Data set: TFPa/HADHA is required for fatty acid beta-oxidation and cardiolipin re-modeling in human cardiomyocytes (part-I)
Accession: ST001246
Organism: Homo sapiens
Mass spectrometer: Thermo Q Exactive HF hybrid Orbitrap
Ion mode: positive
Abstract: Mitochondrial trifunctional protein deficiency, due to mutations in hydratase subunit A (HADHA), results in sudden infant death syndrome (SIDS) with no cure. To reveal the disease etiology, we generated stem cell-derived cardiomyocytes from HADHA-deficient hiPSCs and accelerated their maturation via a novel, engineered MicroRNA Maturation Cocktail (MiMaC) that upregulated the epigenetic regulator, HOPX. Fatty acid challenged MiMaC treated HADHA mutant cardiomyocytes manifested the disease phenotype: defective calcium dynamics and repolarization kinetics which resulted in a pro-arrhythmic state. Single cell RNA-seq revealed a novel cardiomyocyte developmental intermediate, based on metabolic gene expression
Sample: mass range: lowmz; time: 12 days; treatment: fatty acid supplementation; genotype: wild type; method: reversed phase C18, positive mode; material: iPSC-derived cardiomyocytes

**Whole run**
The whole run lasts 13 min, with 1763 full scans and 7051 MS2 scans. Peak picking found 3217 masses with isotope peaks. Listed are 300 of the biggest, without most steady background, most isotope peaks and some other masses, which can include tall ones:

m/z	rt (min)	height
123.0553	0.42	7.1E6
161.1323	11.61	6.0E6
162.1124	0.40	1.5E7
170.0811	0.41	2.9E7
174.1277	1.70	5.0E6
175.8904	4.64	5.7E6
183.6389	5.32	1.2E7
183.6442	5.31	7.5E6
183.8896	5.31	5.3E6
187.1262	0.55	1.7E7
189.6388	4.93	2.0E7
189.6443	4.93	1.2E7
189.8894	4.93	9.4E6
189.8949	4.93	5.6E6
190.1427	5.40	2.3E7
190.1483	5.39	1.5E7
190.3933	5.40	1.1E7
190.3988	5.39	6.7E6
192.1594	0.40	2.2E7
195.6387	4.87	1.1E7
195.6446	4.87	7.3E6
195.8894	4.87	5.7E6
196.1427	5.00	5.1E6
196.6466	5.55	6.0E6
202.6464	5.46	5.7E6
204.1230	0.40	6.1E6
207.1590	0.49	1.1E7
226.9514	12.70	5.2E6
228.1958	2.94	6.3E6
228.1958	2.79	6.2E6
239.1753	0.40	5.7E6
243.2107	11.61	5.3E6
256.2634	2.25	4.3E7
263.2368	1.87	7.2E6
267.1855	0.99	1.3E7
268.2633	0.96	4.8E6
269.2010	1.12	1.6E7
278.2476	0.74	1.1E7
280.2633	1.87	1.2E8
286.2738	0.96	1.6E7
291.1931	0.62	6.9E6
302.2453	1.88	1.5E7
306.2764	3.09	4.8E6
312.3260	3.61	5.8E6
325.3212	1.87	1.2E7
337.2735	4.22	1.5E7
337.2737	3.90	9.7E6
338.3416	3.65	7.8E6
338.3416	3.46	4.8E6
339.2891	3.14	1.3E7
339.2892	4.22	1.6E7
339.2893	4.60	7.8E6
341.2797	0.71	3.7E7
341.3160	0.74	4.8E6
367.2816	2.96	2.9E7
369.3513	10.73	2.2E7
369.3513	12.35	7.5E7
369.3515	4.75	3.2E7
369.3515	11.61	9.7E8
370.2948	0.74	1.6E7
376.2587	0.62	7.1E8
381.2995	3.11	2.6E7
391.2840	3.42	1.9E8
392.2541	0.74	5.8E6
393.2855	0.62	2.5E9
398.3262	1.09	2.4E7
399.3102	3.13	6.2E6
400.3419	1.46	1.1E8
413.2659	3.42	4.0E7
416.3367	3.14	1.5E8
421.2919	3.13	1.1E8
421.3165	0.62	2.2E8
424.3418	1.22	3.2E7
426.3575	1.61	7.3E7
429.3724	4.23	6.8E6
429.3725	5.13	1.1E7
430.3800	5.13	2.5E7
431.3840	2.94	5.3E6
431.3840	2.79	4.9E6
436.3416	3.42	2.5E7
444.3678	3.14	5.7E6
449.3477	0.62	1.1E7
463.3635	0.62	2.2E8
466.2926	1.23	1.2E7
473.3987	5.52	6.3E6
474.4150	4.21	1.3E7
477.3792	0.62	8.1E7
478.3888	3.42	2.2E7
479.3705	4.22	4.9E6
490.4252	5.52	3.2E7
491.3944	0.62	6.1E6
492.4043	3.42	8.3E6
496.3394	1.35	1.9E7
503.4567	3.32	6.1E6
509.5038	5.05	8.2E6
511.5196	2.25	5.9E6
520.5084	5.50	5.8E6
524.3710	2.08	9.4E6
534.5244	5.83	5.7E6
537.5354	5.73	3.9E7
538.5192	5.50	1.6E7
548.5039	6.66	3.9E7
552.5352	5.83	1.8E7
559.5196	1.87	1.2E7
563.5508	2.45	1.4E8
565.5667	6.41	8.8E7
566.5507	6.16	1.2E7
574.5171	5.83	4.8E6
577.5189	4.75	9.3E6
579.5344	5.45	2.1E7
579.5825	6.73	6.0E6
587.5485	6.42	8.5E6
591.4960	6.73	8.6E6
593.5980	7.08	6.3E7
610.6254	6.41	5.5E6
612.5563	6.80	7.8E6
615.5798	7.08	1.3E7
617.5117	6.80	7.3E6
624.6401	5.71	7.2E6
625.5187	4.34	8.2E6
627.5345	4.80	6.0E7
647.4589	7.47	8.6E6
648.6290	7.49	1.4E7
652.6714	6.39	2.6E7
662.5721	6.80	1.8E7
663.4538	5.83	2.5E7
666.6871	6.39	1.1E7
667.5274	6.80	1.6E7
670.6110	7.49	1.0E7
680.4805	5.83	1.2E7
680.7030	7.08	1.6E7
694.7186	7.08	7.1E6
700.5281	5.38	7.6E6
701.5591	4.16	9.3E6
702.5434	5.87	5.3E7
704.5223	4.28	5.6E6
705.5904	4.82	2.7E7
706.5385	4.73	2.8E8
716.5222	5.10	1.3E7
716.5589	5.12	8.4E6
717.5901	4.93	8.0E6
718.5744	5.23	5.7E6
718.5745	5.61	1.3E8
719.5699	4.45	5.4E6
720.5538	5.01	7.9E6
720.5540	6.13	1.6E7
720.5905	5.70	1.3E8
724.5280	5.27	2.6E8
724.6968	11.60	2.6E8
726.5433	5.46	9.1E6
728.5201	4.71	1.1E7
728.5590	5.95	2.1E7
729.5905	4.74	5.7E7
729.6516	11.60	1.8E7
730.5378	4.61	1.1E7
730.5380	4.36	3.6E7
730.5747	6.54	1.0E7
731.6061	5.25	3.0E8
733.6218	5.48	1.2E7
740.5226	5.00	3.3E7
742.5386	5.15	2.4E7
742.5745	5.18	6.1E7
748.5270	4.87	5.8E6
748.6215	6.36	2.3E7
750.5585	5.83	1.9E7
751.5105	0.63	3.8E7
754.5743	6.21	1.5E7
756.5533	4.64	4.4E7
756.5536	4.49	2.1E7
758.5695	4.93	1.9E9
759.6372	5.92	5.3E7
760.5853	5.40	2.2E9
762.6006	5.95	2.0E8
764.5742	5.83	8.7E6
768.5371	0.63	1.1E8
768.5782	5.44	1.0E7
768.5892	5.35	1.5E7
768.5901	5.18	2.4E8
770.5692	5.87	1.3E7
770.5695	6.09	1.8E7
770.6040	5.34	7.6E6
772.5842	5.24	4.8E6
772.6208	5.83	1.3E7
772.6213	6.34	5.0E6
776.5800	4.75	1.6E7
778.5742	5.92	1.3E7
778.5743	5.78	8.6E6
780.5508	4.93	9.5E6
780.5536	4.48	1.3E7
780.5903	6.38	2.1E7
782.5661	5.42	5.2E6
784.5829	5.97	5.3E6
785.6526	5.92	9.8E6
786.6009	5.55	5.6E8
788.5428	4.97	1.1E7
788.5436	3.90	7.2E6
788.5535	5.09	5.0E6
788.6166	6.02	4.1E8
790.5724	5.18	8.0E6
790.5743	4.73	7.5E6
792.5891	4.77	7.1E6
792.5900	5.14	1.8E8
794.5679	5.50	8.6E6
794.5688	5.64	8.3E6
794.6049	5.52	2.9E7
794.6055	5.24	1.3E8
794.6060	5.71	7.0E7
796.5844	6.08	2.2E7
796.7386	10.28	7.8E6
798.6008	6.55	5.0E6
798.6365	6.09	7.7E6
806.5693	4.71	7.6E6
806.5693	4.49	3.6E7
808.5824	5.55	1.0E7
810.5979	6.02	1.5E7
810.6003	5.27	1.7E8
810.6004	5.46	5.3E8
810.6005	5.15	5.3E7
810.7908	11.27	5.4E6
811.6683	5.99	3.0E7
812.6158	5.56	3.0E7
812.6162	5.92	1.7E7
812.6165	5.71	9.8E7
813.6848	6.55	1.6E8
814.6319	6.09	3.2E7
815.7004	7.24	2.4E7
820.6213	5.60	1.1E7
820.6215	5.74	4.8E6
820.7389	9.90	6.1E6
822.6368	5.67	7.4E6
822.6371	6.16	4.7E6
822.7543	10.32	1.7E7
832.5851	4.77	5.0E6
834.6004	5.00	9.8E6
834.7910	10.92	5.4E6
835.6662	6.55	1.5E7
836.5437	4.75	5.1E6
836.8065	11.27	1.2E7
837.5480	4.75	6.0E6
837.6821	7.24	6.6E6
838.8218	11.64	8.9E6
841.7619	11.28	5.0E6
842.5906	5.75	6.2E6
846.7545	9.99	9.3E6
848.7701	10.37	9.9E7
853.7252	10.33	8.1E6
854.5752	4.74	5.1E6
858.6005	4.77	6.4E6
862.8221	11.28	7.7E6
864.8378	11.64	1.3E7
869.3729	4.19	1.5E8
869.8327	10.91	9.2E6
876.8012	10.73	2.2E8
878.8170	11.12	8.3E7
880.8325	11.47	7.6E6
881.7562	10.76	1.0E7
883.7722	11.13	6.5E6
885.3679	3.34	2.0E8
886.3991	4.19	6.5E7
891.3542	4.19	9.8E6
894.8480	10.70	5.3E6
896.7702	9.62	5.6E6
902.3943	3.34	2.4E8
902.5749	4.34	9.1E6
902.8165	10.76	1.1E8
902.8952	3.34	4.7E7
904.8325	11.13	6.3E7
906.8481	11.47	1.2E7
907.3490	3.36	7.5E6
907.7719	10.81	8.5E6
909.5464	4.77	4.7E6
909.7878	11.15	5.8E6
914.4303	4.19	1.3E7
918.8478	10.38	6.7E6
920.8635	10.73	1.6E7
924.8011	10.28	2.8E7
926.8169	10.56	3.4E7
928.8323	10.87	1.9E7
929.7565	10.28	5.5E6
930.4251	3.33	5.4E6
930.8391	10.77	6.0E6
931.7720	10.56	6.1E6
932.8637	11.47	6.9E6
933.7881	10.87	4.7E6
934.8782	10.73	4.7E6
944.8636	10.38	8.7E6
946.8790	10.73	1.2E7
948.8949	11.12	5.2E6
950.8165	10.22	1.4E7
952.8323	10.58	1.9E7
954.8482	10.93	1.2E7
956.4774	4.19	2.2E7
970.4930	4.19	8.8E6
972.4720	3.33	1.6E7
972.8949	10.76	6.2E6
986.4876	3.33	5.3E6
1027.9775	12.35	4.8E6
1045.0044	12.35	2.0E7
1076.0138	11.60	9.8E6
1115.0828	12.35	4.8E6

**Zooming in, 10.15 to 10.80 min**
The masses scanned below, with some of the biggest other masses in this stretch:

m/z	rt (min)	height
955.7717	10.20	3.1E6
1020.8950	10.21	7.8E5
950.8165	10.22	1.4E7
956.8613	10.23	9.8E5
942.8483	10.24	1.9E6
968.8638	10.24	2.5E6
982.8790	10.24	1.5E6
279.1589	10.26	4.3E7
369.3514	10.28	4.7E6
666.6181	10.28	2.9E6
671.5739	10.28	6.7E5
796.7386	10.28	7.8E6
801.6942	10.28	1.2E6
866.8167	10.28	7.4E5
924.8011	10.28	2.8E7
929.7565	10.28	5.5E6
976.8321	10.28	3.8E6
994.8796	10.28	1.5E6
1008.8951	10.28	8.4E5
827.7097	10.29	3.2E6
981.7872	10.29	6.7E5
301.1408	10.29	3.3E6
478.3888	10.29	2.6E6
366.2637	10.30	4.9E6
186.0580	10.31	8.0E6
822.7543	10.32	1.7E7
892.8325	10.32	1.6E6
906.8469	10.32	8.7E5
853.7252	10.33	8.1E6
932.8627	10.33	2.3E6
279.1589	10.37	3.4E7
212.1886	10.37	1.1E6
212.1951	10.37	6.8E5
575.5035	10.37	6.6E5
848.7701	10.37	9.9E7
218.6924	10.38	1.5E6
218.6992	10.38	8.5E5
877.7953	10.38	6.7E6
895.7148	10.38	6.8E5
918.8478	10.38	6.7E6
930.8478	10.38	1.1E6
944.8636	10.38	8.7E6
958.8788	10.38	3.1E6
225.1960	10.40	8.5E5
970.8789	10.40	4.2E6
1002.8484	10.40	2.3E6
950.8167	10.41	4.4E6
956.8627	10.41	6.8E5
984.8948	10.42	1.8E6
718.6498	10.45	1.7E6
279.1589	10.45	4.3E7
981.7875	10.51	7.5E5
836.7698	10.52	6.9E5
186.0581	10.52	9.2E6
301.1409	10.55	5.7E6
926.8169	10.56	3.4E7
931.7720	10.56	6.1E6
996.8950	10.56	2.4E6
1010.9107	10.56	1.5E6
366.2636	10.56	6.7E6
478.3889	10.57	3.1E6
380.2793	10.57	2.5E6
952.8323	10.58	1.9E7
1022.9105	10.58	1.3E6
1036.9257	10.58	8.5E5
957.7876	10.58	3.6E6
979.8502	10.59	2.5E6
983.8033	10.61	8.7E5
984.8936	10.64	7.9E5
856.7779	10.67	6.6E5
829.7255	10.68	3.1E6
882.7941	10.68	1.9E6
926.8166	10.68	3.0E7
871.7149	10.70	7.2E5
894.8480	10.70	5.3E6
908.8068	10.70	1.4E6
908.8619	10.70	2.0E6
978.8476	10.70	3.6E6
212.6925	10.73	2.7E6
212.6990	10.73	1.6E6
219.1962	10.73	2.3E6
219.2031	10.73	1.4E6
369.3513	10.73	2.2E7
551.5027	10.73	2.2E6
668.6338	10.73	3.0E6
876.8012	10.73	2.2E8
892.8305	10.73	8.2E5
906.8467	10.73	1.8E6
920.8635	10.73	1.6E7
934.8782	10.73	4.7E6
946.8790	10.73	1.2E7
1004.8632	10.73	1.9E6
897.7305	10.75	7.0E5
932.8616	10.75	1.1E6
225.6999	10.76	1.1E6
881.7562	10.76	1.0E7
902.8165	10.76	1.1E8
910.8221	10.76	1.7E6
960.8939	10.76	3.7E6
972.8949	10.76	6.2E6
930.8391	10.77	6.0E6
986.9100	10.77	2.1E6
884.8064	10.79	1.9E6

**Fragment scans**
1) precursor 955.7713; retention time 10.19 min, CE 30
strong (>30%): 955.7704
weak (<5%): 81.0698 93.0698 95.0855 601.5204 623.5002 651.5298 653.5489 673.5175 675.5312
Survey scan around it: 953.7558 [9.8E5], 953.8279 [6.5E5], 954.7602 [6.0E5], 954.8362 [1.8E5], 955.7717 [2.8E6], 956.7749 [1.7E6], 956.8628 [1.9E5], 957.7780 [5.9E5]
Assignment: Ion C61H104NaO6+, likely [M+Na]+ of C61H104O6; structure open. Class: Glycerolipids.
Fragment ions: 955.7704: C61H104NaO6+ (precursor); 675.5312: C43H72NaO4+; 623.5002: C39H68NaO4+; 601.5204: C39H69O4+; 95.0855: C7H11+; 93.0698: C7H9+; 81.0698: C6H9+

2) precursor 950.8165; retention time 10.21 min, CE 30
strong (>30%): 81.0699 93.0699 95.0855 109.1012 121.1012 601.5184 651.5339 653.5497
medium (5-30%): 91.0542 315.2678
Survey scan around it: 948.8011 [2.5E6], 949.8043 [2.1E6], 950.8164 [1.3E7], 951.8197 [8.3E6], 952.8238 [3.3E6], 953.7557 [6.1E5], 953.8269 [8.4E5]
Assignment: Elutes with scan 1, and together they fit one molecule, C61H104O6, as [M+Na]+ there and [M+NH4]+ here. Level 3: TG 58:7 | C61H104O6 | [M+NH4]+. Only the total of carbons and double bonds is known.
Fragment ions: 653.5497: C43H73O4+; 651.5339: C43H71O4+; 601.5184: C39H69O4+; 315.2678: C22H35O+; 121.1012: C9H13+; 109.1012: C8H13+; 95.0855: C7H11+; 93.0699: C7H9+; 91.0542: C7H7+; 81.0699: C6H9+

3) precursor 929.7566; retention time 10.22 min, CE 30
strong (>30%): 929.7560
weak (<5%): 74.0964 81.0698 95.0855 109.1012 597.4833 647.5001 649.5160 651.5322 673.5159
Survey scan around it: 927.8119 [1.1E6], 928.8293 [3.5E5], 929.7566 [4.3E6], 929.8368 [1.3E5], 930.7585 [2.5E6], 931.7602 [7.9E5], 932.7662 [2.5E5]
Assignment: Best ion formula, uncertain: C59H102NaO6+.
Fragment ions: 929.7560: C59H102NaO6+ (precursor); 673.5159: C43H70NaO4+; 651.5322: C41H72NaO4+; 649.5160: C41H70NaO4+; 647.5001: C41H68NaO4+; 109.1012: C8H13+; 95.0855: C7H11+; 81.0698: C6H9+

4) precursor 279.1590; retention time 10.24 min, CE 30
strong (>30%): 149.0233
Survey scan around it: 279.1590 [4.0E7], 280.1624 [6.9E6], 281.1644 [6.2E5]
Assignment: Tentatively Dibutyl phthalate, CCCCOC(=O)c1ccccc1C(=O)OCCCC or a related isomer (C16H22O4, [M+H]+). Class: Benzene and substituted derivatives.
Fragment ions: 149.0233: C8H5O3+
Possible structures for C16H22O4 [M+H]+ (probability): Dibutyl phthalate, CCCCOC(=O)c1ccccc1C(=O)OCCCC (0.44); Diisobutyl phthalate, CC(C)COC(=O)c1ccccc1C(=O)OCC(C)C (0.05); Octyl hydrogen phthalate, CCCCCCCCOC(=O)c1ccccc1C(=O)O (0.04); other (0.47)

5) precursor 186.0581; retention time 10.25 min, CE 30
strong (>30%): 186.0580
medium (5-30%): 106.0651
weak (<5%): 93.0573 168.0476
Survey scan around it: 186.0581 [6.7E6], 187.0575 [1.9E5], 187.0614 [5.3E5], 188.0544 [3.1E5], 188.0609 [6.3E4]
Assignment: Best ion formula, uncertain: C8H12NO2S+. The call may need more than this one scan.
Fragment ions: 186.0580: C8H12NO2S+ (precursor); 168.0476: C8H10NOS+; 106.0651: C7H8N+; 93.0573: C6H7N+•

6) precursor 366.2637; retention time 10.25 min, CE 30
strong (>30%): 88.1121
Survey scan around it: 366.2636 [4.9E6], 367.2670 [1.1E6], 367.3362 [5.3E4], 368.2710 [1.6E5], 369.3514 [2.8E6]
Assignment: Best ion formula, uncertain: C21H36NO4+.
Fragment ions: 88.1121: C5H14N+

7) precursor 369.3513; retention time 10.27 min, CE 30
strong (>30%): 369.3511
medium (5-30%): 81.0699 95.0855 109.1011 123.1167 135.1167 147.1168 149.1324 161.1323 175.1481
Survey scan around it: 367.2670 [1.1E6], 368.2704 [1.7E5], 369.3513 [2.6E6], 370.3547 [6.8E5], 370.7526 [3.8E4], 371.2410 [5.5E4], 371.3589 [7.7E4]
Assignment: Ion formula C27H45+; adduct and structure open.
Fragment ions: 369.3511: C27H45+ (precursor); 175.1481: C13H19+; 161.1323: C12H17+; 149.1324: C11H17+; 147.1168: C11H15+; 135.1167: C10H15+; 123.1167: C9H15+; 109.1011: C8H13+; 95.0855: C7H11+; 81.0699: C6H9+

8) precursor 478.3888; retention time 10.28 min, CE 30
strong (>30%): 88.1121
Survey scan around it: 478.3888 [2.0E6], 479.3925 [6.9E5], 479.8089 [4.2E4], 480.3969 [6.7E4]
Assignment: Ion formula C29H52NO4+; adduct and structure open. A better scan would help confirm this.
Fragment ions: 88.1121: C5H14N+

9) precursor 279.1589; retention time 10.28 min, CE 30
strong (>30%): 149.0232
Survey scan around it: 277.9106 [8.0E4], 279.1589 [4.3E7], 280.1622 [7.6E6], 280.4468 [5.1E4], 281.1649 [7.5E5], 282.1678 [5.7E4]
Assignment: Tentatively Dibutyl phthalate, CCCCOC(=O)c1ccccc1C(=O)OCCCC or a related isomer (C16H22O4, [M+H]+). Class: Benzene and substituted derivatives.
Fragment ions: 149.0232: C8H5O3+
Possible structures for C16H22O4 [M+H]+ (probability): Dibutyl phthalate, CCCCOC(=O)c1ccccc1C(=O)OCCCC (0.44); Diisobutyl phthalate, CC(C)COC(=O)c1ccccc1C(=O)OCC(C)C (0.07); Octyl hydrogen phthalate, CCCCCCCCOC(=O)c1ccccc1C(=O)O (0.05); Butyl isobutyl phthalate, CCCCOC(=O)c1ccccc1C(=O)OCC(C)C (0.03); other (0.41)

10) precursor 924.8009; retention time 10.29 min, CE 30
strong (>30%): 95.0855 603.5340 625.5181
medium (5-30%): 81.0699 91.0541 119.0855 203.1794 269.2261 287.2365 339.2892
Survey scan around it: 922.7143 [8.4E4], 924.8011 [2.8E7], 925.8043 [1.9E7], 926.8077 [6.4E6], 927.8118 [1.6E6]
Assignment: triacylglycerol; TG 56:6; C59H102O6; [M+NH4]+. Sum composition; the individual chains are not resolved.
Fragment ions: 625.5181: C41H69O4+; 603.5340: C39H71O4+; 339.2892: C21H39O3+; 287.2365: C20H31O+; 269.2261: C20H29+; 203.1794: C15H23+; 119.0855: C9H11+; 95.0855: C7H11+; 91.0541: C7H7+; 81.0699: C6H9+

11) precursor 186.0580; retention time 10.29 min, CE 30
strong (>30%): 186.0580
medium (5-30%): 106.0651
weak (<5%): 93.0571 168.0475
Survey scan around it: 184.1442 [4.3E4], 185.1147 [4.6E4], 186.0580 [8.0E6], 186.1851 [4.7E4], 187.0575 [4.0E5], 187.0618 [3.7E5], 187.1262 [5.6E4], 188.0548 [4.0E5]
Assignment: Best ion formula, uncertain: C8H12NO2S+. The call may need more than this one scan.
Fragment ions: 186.0580: C8H12NO2S+ (precursor); 168.0475: C8H10NOS+; 106.0651: C7H8N+; 93.0571: C6H7N+•

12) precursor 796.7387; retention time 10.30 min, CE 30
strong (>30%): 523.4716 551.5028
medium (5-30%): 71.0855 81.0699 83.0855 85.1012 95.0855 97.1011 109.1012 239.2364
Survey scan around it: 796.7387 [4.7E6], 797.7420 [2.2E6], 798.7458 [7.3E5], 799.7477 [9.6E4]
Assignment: Level 3: TG 46:0 | C49H94O6 | [M+NH4]+.
Fragment ions: 551.5028: C35H67O4+; 523.4716: C33H63O4+; 239.2364: C16H31O+; 109.1012: C8H13+; 97.1011: C7H13+; 95.0855: C7H11+; 85.1012: C6H13+; 83.0855: C6H11+; 81.0699: C6H9+; 71.0855: C5H11+

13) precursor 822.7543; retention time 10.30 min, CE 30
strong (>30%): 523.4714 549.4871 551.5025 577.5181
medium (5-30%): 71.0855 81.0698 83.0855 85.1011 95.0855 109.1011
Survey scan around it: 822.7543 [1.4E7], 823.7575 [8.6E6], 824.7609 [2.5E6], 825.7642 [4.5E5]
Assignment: Lipid: TG 48:1 (C51H96O6, [M+NH4]+).
Fragment ions: 577.5181: C37H69O4+; 551.5025: C35H67O4+; 549.4871: C35H65O4+; 523.4714: C33H63O4+; 109.1011: C8H13+; 95.0855: C7H11+; 85.1011: C6H13+; 83.0855: C6H11+; 81.0698: C6H9+; 71.0855: C5H11+

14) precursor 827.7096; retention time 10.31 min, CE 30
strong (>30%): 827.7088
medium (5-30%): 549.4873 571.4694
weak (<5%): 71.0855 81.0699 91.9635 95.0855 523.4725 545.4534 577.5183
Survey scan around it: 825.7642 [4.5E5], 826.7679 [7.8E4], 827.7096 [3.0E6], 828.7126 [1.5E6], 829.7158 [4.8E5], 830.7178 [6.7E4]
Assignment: Ion C51H96NaO6+, likely [M+Na]+ of C51H96O6; structure open. Class: Glycerolipids.
Fragment ions: 827.7088: C51H96NaO6+ (precursor); 577.5183: C37H69O4+; 571.4694: C35H64NaO4+; 549.4873: C35H65O4+; 545.4534: C33H62NaO4+; 523.4725: C33H63O4+; 95.0855: C7H11+; 81.0699: C6H9+; 71.0855: C5H11+

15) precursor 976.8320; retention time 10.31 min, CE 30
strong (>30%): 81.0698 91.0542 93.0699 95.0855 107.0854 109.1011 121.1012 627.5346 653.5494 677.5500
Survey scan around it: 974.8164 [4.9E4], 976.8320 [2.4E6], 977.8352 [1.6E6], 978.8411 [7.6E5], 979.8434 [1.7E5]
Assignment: triacylglycerol; TG 60:8; C63H106O6; [M+NH4]+.
Fragment ions: 677.5500: C45H73O4+; 653.5494: C43H73O4+; 627.5346: C41H71O4+; 121.1012: C9H13+; 109.1011: C8H13+; 107.0854: C8H11+; 95.0855: C7H11+; 93.0699: C7H9+; 91.0542: C7H7+; 81.0698: C6H9+

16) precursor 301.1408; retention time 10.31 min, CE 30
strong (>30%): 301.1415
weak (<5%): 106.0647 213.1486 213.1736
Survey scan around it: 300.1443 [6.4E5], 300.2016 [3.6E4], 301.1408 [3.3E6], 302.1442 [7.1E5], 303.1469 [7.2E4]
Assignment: Ion C16H22NaO4+, likely [M+Na]+ of C16H22O4; structure open. Class: Benzene and substituted derivatives. This ion alone may not settle the call.
Fragment ions: 301.1415: C16H22NaO4+ (precursor); 213.1486: C12H21O3+

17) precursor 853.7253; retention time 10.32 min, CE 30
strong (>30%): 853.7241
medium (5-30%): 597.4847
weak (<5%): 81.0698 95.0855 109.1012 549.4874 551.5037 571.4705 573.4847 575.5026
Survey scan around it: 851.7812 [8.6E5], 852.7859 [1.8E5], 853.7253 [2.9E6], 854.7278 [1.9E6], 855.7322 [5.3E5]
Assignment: Best ion formula, uncertain: C53H98NaO6+.
Fragment ions: 853.7241: C53H98NaO6+ (precursor); 597.4847: C37H66NaO4+; 575.5026: C37H67O4+; 573.4847: C35H66NaO4+; 551.5037: C35H67O4+; 549.4874: C35H65O4+; 109.1012: C8H13+; 95.0855: C7H11+; 81.0698: C6H9+

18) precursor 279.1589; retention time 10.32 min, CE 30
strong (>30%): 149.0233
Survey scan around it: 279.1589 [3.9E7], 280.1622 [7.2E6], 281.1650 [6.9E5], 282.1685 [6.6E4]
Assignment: Ion C16H23O4+, likely [M+H]+ of C16H22O4; structure open. Class: Benzene and substituted derivatives.
Fragment ions: 149.0233: C8H5O3+
Possible structures for C16H22O4 [M+H]+ (probability): Dibutyl phthalate, CCCCOC(=O)c1ccccc1C(=O)OCCCC (0.44); Diisobutyl phthalate, CC(C)COC(=O)c1ccccc1C(=O)OCC(C)C (0.10); Octyl hydrogen phthalate, CCCCCCCCOC(=O)c1ccccc1C(=O)O (0.07); other (0.39)

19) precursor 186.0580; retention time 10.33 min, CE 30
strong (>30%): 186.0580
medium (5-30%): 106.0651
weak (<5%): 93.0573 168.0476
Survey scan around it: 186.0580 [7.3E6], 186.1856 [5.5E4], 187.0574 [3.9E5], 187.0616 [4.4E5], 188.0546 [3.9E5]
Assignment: Best ion formula, uncertain: C8H12NO2S+. The call may need more than this one scan.
Fragment ions: 186.0580: C8H12NO2S+ (precursor); 168.0476: C8H10NOS+; 106.0651: C7H8N+; 93.0573: C6H7N+•

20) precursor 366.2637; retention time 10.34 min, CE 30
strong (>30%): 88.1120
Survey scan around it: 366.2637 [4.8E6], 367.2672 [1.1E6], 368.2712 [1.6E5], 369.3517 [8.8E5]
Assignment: Best ion formula, uncertain: C21H36NO4+.
Fragment ions: 88.1120: C5H14N+

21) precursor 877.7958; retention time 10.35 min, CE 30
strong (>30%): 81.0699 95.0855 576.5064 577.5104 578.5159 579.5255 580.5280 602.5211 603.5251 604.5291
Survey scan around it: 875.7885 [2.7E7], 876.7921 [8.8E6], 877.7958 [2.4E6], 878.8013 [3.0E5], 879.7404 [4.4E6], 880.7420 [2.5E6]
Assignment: Small ions: 95.0855 C7H11+, 81.0699 C6H9+.

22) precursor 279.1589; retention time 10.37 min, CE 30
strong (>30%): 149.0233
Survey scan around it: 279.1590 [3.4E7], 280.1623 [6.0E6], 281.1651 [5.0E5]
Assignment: Tentatively Dibutyl phthalate, CCCCOC(=O)c1ccccc1C(=O)OCCCC or a related isomer (C16H22O4, [M+H]+). Class: Benzene and substituted derivatives.
Fragment ions: 149.0233: C8H5O3+
Possible structures for C16H22O4 [M+H]+ (probability): Dibutyl phthalate, CCCCOC(=O)c1ccccc1C(=O)OCCCC (0.44); Diisobutyl phthalate, CC(C)COC(=O)c1ccccc1C(=O)OCC(C)C (0.06); Octyl hydrogen phthalate, CCCCCCCCOC(=O)c1ccccc1C(=O)O (0.05); other (0.45)

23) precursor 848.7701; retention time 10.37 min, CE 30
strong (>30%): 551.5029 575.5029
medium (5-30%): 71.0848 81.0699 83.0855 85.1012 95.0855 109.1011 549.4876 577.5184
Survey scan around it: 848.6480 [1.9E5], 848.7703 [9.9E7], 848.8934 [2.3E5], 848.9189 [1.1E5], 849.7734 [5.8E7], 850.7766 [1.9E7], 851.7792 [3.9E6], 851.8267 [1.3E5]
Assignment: Lipid: TG 50:2 (C53H98O6, [M+NH4]+). Sum composition; the individual chains are not resolved.
Fragment ions: 577.5184: C37H69O4+; 575.5029: C37H67O4+; 551.5029: C35H67O4+; 549.4876: C35H65O4+; 109.1011: C8H13+; 95.0855: C7H11+; 85.1012: C6H13+; 83.0855: C6H11+; 81.0699: C6H9+; 71.0848: C5H11+

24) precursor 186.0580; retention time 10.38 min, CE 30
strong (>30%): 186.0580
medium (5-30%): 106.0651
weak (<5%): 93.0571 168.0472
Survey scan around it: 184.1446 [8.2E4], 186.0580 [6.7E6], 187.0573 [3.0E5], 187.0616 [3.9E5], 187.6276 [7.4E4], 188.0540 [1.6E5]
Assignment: Best ion formula, uncertain: C8H12NO2S+. The call may need more than this one scan.
Fragment ions: 186.0580: C8H12NO2S+ (precursor); 168.0472: C8H10NOS+; 106.0651: C7H8N+; 93.0571: C6H7N+•

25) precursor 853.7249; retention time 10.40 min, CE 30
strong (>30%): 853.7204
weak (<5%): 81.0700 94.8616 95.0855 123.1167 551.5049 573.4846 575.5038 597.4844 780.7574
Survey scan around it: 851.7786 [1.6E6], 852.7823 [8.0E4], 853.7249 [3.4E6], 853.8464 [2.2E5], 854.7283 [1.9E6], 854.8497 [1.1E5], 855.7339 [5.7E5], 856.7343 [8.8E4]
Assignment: Ion C53H98NaO6+, likely [M+Na]+ of C53H98O6; structure open. Class: Glycerolipids.
Fragment ions: 853.7204: C53H98NaO6+ (precursor); 597.4844: C37H66NaO4+; 575.5038: C37H67O4+; 573.4846: C35H66NaO4+; 123.1167: C9H15+; 95.0855: C7H11+; 81.0700: C6H9+

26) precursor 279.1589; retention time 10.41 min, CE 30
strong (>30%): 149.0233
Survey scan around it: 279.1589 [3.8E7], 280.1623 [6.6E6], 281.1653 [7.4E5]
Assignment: Tentatively Dibutyl phthalate, CCCCOC(=O)c1ccccc1C(=O)OCCCC or a related isomer (C16H22O4, [M+H]+). Class: Benzene and substituted derivatives.
Fragment ions: 149.0233: C8H5O3+
Possible structures for C16H22O4 [M+H]+ (probability): Dibutyl phthalate, CCCCOC(=O)c1ccccc1C(=O)OCCCC (0.44); Diisobutyl phthalate, CC(C)COC(=O)c1ccccc1C(=O)OCC(C)C (0.06); Octyl hydrogen phthalate, CCCCCCCCOC(=O)c1ccccc1C(=O)O (0.05); other (0.45)

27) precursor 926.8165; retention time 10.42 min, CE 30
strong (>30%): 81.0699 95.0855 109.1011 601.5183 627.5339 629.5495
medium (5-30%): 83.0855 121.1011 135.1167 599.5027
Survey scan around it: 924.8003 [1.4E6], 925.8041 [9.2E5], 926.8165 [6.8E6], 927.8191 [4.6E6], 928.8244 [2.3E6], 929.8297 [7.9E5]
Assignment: Level 3: TG 56:5 | C59H104O6 | [M+NH4]+.
Fragment ions: 629.5495: C41H73O4+; 627.5339: C41H71O4+; 601.5183: C39H69O4+; 599.5027: C39H67O4+; 135.1167: C10H15+; 121.1011: C9H13+; 109.1011: C8H13+; 95.0855: C7H11+; 83.0855: C6H11+; 81.0699: C6H9+

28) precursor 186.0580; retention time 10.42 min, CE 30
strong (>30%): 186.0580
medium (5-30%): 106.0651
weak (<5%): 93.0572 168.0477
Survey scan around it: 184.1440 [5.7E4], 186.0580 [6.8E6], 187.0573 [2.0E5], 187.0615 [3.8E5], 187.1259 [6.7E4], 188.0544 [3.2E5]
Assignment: Best ion formula, uncertain: C8H12NO2S+. The call may need more than this one scan.
Fragment ions: 186.0580: C8H12NO2S+ (precursor); 168.0477: C8H10NOS+; 106.0651: C7H8N+; 93.0572: C6H7N+•

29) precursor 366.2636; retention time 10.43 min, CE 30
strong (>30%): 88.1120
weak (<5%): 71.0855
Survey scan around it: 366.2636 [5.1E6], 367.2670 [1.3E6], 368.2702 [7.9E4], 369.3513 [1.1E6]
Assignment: Best ion formula, uncertain: C21H36NO4+.
Fragment ions: 88.1120: C5H14N+; 71.0855: C5H11+

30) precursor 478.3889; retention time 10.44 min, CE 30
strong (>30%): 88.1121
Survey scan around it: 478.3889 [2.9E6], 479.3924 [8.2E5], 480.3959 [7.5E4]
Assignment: Ion formula C29H52NO4+; adduct and structure open. Class: Steroids and steroid derivatives. A better scan would help confirm this.
Fragment ions: 88.1121: C5H14N+

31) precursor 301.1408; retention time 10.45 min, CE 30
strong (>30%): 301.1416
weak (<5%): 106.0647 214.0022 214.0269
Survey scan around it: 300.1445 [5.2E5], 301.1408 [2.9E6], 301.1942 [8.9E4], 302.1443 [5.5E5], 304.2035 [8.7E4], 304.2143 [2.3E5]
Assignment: Ion formula C16H22NaO4+; adduct and structure open. This ion alone may not settle the call.

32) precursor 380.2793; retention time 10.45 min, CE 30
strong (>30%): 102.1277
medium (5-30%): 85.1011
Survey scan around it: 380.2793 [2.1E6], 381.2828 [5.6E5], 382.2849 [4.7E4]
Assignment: Best ion formula, uncertain: C22H38NO4+.
Fragment ions: 102.1277: C6H16N+; 85.1011: C6H13+

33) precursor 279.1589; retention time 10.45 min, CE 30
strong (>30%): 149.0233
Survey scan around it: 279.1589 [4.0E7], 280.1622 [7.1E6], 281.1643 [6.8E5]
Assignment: Tentatively Dibutyl phthalate, CCCCOC(=O)c1ccccc1C(=O)OCCCC or a related isomer (C16H22O4, [M+H]+). Class: Benzene and substituted derivatives.
Fragment ions: 149.0233: C8H5O3+
Possible structures for C16H22O4 [M+H]+ (probability): Dibutyl phthalate, CCCCOC(=O)c1ccccc1C(=O)OCCCC (0.44); Diisobutyl phthalate, CC(C)COC(=O)c1ccccc1C(=O)OCC(C)C (0.07); Octyl hydrogen phthalate, CCCCCCCCOC(=O)c1ccccc1C(=O)O (0.06); other (0.43)

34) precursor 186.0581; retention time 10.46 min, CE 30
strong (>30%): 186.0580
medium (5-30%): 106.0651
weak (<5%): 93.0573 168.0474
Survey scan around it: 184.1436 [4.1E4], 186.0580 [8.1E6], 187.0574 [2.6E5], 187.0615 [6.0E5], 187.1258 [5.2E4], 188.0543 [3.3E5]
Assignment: Best ion formula, uncertain: C8H12NO2S+. The call may need more than this one scan.
Fragment ions: 186.0580: C8H12NO2S+ (precursor); 168.0474: C8H10NOS+; 106.0651: C7H8N+; 93.0573: C6H7N+•

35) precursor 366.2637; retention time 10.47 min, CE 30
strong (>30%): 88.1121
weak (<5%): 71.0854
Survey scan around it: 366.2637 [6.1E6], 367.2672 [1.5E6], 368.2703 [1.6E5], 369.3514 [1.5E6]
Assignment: Best ion formula, uncertain: C21H36NO4+.
Fragment ions: 88.1121: C5H14N+; 71.0854: C5H11+

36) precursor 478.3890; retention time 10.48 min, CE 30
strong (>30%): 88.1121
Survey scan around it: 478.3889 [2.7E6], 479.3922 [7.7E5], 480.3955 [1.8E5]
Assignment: Ion formula C29H52NO4+; adduct and structure open. Class: Steroids and steroid derivatives. A better scan would help confirm this.
Fragment ions: 88.1121: C5H14N+

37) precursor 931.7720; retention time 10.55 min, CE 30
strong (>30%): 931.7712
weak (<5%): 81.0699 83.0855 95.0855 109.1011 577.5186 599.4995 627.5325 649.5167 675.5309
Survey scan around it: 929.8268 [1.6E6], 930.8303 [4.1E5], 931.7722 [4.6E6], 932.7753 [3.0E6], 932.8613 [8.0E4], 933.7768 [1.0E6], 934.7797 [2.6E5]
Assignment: Comes out with scan 27, and the two masses fit one molecule, C59H104O6, as [M+NH4]+ there and [M+Na]+ here. So this ion is probably C59H104NaO6+.
Fragment ions: 931.7712: C59H104NaO6+ (precursor); 675.5309: C43H72NaO4+; 649.5167: C41H70NaO4+; 627.5325: C39H72NaO4+; 599.4995: C37H68NaO4+; 577.5186: C37H69O4+; 109.1011: C8H13+; 95.0855: C7H11+; 83.0855: C6H11+; 81.0699: C6H9+

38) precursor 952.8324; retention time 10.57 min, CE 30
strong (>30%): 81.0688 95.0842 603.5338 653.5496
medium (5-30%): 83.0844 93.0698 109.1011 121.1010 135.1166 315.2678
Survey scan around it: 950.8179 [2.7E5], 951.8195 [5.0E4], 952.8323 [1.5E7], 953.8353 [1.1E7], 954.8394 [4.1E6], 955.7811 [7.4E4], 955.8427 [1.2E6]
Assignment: triacylglycerol; TG 58:6; C61H106O6; [M+NH4]+. Sum composition; the individual chains are not resolved.
Fragment ions: 653.5496: C43H73O4+; 603.5338: C39H71O4+; 315.2678: C22H35O+; 135.1166: C10H15+; 121.1010: C9H13+; 109.1011: C8H13+; 93.0698: C7H9+

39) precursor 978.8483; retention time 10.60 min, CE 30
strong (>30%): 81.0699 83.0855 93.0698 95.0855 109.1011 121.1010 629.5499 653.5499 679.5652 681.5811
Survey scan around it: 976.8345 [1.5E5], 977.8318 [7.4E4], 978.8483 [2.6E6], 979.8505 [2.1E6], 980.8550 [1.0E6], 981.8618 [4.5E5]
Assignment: triacylglycerol; TG 60:7; C63H108O6; [M+NH4]+.
Fragment ions: 681.5811: C45H77O4+; 679.5652: C45H75O4+; 653.5499: C43H73O4+; 629.5499: C41H73O4+; 121.1010: C9H13+; 109.1011: C8H13+; 95.0855: C7H11+; 93.0698: C7H9+; 83.0855: C6H11+; 81.0699: C6H9+

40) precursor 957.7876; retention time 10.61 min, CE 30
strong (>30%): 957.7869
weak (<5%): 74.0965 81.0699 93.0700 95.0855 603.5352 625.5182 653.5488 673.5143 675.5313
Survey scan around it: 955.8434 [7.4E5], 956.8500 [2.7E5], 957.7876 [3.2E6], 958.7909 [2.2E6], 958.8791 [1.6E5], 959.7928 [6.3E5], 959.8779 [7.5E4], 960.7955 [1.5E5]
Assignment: Appears at about the same time as scan 38, and together they fit one molecule, C61H106O6, as [M+NH4]+ there and [M+Na]+ here. That would make the ion C61H106NaO6+.
Fragment ions: 957.7869: C61H106NaO6+ (precursor); 675.5313: C43H72NaO4+; 603.5352: C39H71O4+; 95.0855: C7H11+; 93.0700: C7H9+; 81.0699: C6H9+

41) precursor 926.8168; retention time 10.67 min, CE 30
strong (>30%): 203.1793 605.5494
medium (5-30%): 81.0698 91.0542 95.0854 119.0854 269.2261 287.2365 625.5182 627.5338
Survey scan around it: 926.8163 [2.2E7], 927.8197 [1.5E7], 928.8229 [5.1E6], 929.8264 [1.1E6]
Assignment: triacylglycerol; TG 56:5; C59H104O6; [M+NH4]+.
Fragment ions: 627.5338: C41H71O4+; 625.5182: C41H69O4+; 605.5494: C39H73O4+; 287.2365: C20H31O+; 269.2261: C20H29+; 203.1793: C15H23+; 119.0854: C9H11+; 95.0854: C7H11+; 91.0542: C7H7+; 81.0698: C6H9+

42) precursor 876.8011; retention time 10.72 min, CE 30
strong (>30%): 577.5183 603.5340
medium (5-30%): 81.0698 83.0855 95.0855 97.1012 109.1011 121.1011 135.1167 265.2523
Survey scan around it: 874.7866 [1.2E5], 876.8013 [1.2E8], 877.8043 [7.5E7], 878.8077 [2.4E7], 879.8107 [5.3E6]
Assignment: Lipid: TG 52:2 (C55H102O6, [M+NH4]+). Only the total of carbons and double bonds is known.
Fragment ions: 603.5340: C39H71O4+; 577.5183: C37H69O4+; 265.2523: C18H33O+; 135.1167: C10H15+; 121.1011: C9H13+; 109.1011: C8H13+; 97.1012: C7H13+; 95.0855: C7H11+; 83.0855: C6H11+; 81.0698: C6H9+

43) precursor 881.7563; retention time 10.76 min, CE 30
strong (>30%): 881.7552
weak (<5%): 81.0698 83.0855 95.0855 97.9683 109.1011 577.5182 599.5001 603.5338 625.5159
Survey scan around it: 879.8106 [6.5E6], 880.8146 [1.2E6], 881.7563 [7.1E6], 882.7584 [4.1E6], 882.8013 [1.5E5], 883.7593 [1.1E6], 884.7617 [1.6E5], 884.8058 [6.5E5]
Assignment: Ion C55H102NaO6+, likely [M+Na]+ of C55H102O6; structure open. Class: Glycerolipids.
Fragment ions: 881.7552: C55H102NaO6+ (precursor); 625.5159: C39H70NaO4+; 599.5001: C37H68NaO4+; 577.5182: C37H69O4+; 109.1011: C8H13+; 95.0855: C7H11+; 83.0855: C6H11+; 81.0698: C6H9+

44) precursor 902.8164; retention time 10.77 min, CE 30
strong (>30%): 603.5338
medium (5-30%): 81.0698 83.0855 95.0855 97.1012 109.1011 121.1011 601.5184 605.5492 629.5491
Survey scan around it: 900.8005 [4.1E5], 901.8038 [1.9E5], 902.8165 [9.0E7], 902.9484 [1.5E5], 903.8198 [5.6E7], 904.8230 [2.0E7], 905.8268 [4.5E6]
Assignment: Lipid: TG 54:3 (C57H104O6, [M+NH4]+).
Fragment ions: 629.5491: C41H73O4+; 605.5492: C39H73O4+; 603.5338: C39H71O4+; 601.5184: C39H69O4+; 121.1011: C9H13+; 109.1011: C8H13+; 97.1012: C7H13+; 95.0855: C7H11+; 83.0855: C6H11+; 81.0698: C6H9+

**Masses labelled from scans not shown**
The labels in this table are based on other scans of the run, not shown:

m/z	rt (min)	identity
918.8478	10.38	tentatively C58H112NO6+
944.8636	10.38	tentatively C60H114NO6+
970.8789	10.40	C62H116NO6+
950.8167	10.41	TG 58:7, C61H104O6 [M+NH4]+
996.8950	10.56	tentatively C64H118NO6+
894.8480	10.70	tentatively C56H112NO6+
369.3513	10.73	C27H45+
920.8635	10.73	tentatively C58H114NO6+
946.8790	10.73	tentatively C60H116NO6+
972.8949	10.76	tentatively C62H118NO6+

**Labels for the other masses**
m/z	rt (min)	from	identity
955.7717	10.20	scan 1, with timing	probably [M+Na]+ of the molecule that gives 950.8165 (TG 58:7)
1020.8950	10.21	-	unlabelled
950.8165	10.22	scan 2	TG 58:7, C61H104O6 [M+NH4]+
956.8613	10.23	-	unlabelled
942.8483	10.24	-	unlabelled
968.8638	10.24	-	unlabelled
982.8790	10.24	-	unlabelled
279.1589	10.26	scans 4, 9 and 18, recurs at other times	tentatively Dibutyl phthalate or an isomer, C16H22O4 [M+H]+, usually a lab contaminant (perhaps background, or a peak's tail)
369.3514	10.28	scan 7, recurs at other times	C27H45+ (perhaps background, or a peak's tail)
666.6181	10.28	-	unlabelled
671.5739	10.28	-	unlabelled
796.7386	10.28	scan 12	TG 46:0, C49H94O6 [M+NH4]+
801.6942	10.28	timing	probably [M+Na]+ of the molecule that gives 796.7386 (TG 46:0)
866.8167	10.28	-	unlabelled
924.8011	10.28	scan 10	TG 56:6, C59H102O6 [M+NH4]+
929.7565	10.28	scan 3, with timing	probably [M+Na]+ of the molecule that gives 924.8011 (TG 56:6)
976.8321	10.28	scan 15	TG 60:8, C63H106O6 [M+NH4]+
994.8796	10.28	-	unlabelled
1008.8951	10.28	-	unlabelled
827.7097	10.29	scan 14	probably C51H96O6 [M+Na]+
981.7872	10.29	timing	probably [M+Na]+ of the molecule that gives 976.8321 (TG 60:8)
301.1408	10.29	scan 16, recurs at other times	probably C16H22O4 [M+Na]+ (perhaps background, or a peak's tail)
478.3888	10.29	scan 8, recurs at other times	probably C29H52NO4+ (perhaps background, or a peak's tail)
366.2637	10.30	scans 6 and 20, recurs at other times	tentatively C21H36NO4+ (perhaps background, or a peak's tail)
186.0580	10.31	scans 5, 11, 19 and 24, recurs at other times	tentatively C8H12NO2S+ (perhaps background, or a peak's tail)
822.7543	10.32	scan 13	TG 48:1, C51H96O6 [M+NH4]+
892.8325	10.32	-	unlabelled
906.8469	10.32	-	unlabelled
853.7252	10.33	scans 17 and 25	probably C53H98O6 [M+Na]+
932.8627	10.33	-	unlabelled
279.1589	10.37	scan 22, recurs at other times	tentatively Dibutyl phthalate or an isomer, C16H22O4 [M+H]+, usually a lab contaminant (perhaps background, or a peak's tail)
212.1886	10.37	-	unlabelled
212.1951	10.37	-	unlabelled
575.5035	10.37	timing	probably an in-source fragment of the molecule that gives 848.7701 (TG 50:2)
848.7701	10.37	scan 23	TG 50:2, C53H98O6 [M+NH4]+
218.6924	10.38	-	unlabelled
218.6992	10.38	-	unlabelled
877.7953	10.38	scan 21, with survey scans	probably an isotope peak of 874.7857
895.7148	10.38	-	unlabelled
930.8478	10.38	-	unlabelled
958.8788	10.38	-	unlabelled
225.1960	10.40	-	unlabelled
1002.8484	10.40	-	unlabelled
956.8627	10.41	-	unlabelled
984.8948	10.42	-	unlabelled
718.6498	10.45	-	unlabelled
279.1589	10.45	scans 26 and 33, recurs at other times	tentatively Dibutyl phthalate or an isomer, C16H22O4 [M+H]+, usually a lab contaminant (perhaps background, or a peak's tail)
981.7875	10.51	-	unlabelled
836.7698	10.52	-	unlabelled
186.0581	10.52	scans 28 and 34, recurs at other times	tentatively C8H12NO2S+ (perhaps background, or a peak's tail)
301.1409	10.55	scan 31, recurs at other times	probably C16H22NaO4+ (perhaps background, or a peak's tail)
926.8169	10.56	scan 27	TG 56:5, C59H104O6 [M+NH4]+
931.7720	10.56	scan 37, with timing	probably [M+Na]+ of the molecule that gives 926.8169 (TG 56:5)
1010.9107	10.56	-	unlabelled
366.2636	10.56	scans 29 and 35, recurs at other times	tentatively C21H36NO4+ (perhaps background, or a peak's tail)
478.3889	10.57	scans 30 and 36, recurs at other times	probably C29H52NO4+ (perhaps background, or a peak's tail)
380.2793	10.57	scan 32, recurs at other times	tentatively C22H38NO4+ (perhaps background, or a peak's tail)
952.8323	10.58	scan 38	TG 58:6, C61H106O6 [M+NH4]+
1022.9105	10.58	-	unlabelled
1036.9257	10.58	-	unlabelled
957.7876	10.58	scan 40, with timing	probably [M+Na]+ of the molecule that gives 952.8323 (TG 58:6)
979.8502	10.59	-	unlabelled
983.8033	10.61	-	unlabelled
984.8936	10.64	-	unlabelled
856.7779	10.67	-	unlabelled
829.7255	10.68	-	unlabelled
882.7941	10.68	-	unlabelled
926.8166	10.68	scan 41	TG 56:5, C59H104O6 [M+NH4]+
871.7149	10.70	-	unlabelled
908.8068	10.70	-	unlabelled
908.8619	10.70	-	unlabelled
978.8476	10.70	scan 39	TG 60:7, C63H108O6 [M+NH4]+
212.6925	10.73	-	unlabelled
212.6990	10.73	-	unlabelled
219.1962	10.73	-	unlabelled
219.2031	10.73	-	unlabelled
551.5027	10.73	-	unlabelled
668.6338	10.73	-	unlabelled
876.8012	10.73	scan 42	TG 52:2, C55H102O6 [M+NH4]+
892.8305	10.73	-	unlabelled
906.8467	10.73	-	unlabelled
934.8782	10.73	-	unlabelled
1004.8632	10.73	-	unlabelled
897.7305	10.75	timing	probably [M+K]+ of the molecule that gives 881.7562 (C55H102O6)
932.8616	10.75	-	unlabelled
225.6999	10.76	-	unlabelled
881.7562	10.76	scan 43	probably C55H102O6 [M+Na]+
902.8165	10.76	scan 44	TG 54:3, C57H104O6 [M+NH4]+
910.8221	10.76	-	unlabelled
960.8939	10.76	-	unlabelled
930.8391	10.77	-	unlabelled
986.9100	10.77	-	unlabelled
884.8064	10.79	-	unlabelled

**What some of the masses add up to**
- At 10.22 min, 2 masses probably come from one molecule, TG 58:7 (C61H104O6): 950.8165 [M+NH4]+ and 955.7717 [M+Na]+.
- At 10.28 min, 2 masses probably come from one molecule, TG 56:6 (C59H102O6): 924.8011 [M+NH4]+ and 929.7565 [M+Na]+.
- At 10.28 min, 2 masses probably come from one molecule, TG 46:0 (C49H94O6): 796.7386 [M+NH4]+ and 801.6942 [M+Na]+.
- At 10.28 min, 2 masses probably come from one molecule, TG 60:8 (C63H106O6): 976.8321 [M+NH4]+ and 981.7872 [M+Na]+.
- At 10.37 min, 2 masses probably come from one molecule, TG 50:2 (C53H98O6): 848.7701 [M+NH4]+ and 575.5035 fragment.
- At 10.56 min, 2 masses probably come from one molecule, TG 56:5 (C59H104O6): 926.8169 [M+NH4]+ and 931.7720 [M+Na]+.
- At 10.58 min, 2 masses probably come from one molecule, TG 58:6 (C61H106O6): 952.8323 [M+NH4]+ and 957.7876 [M+Na]+.
- At 10.76 min, 2 masses probably come from one molecule, C55H102O6: 881.7562 [M+Na]+ and 897.7305 [M+K]+.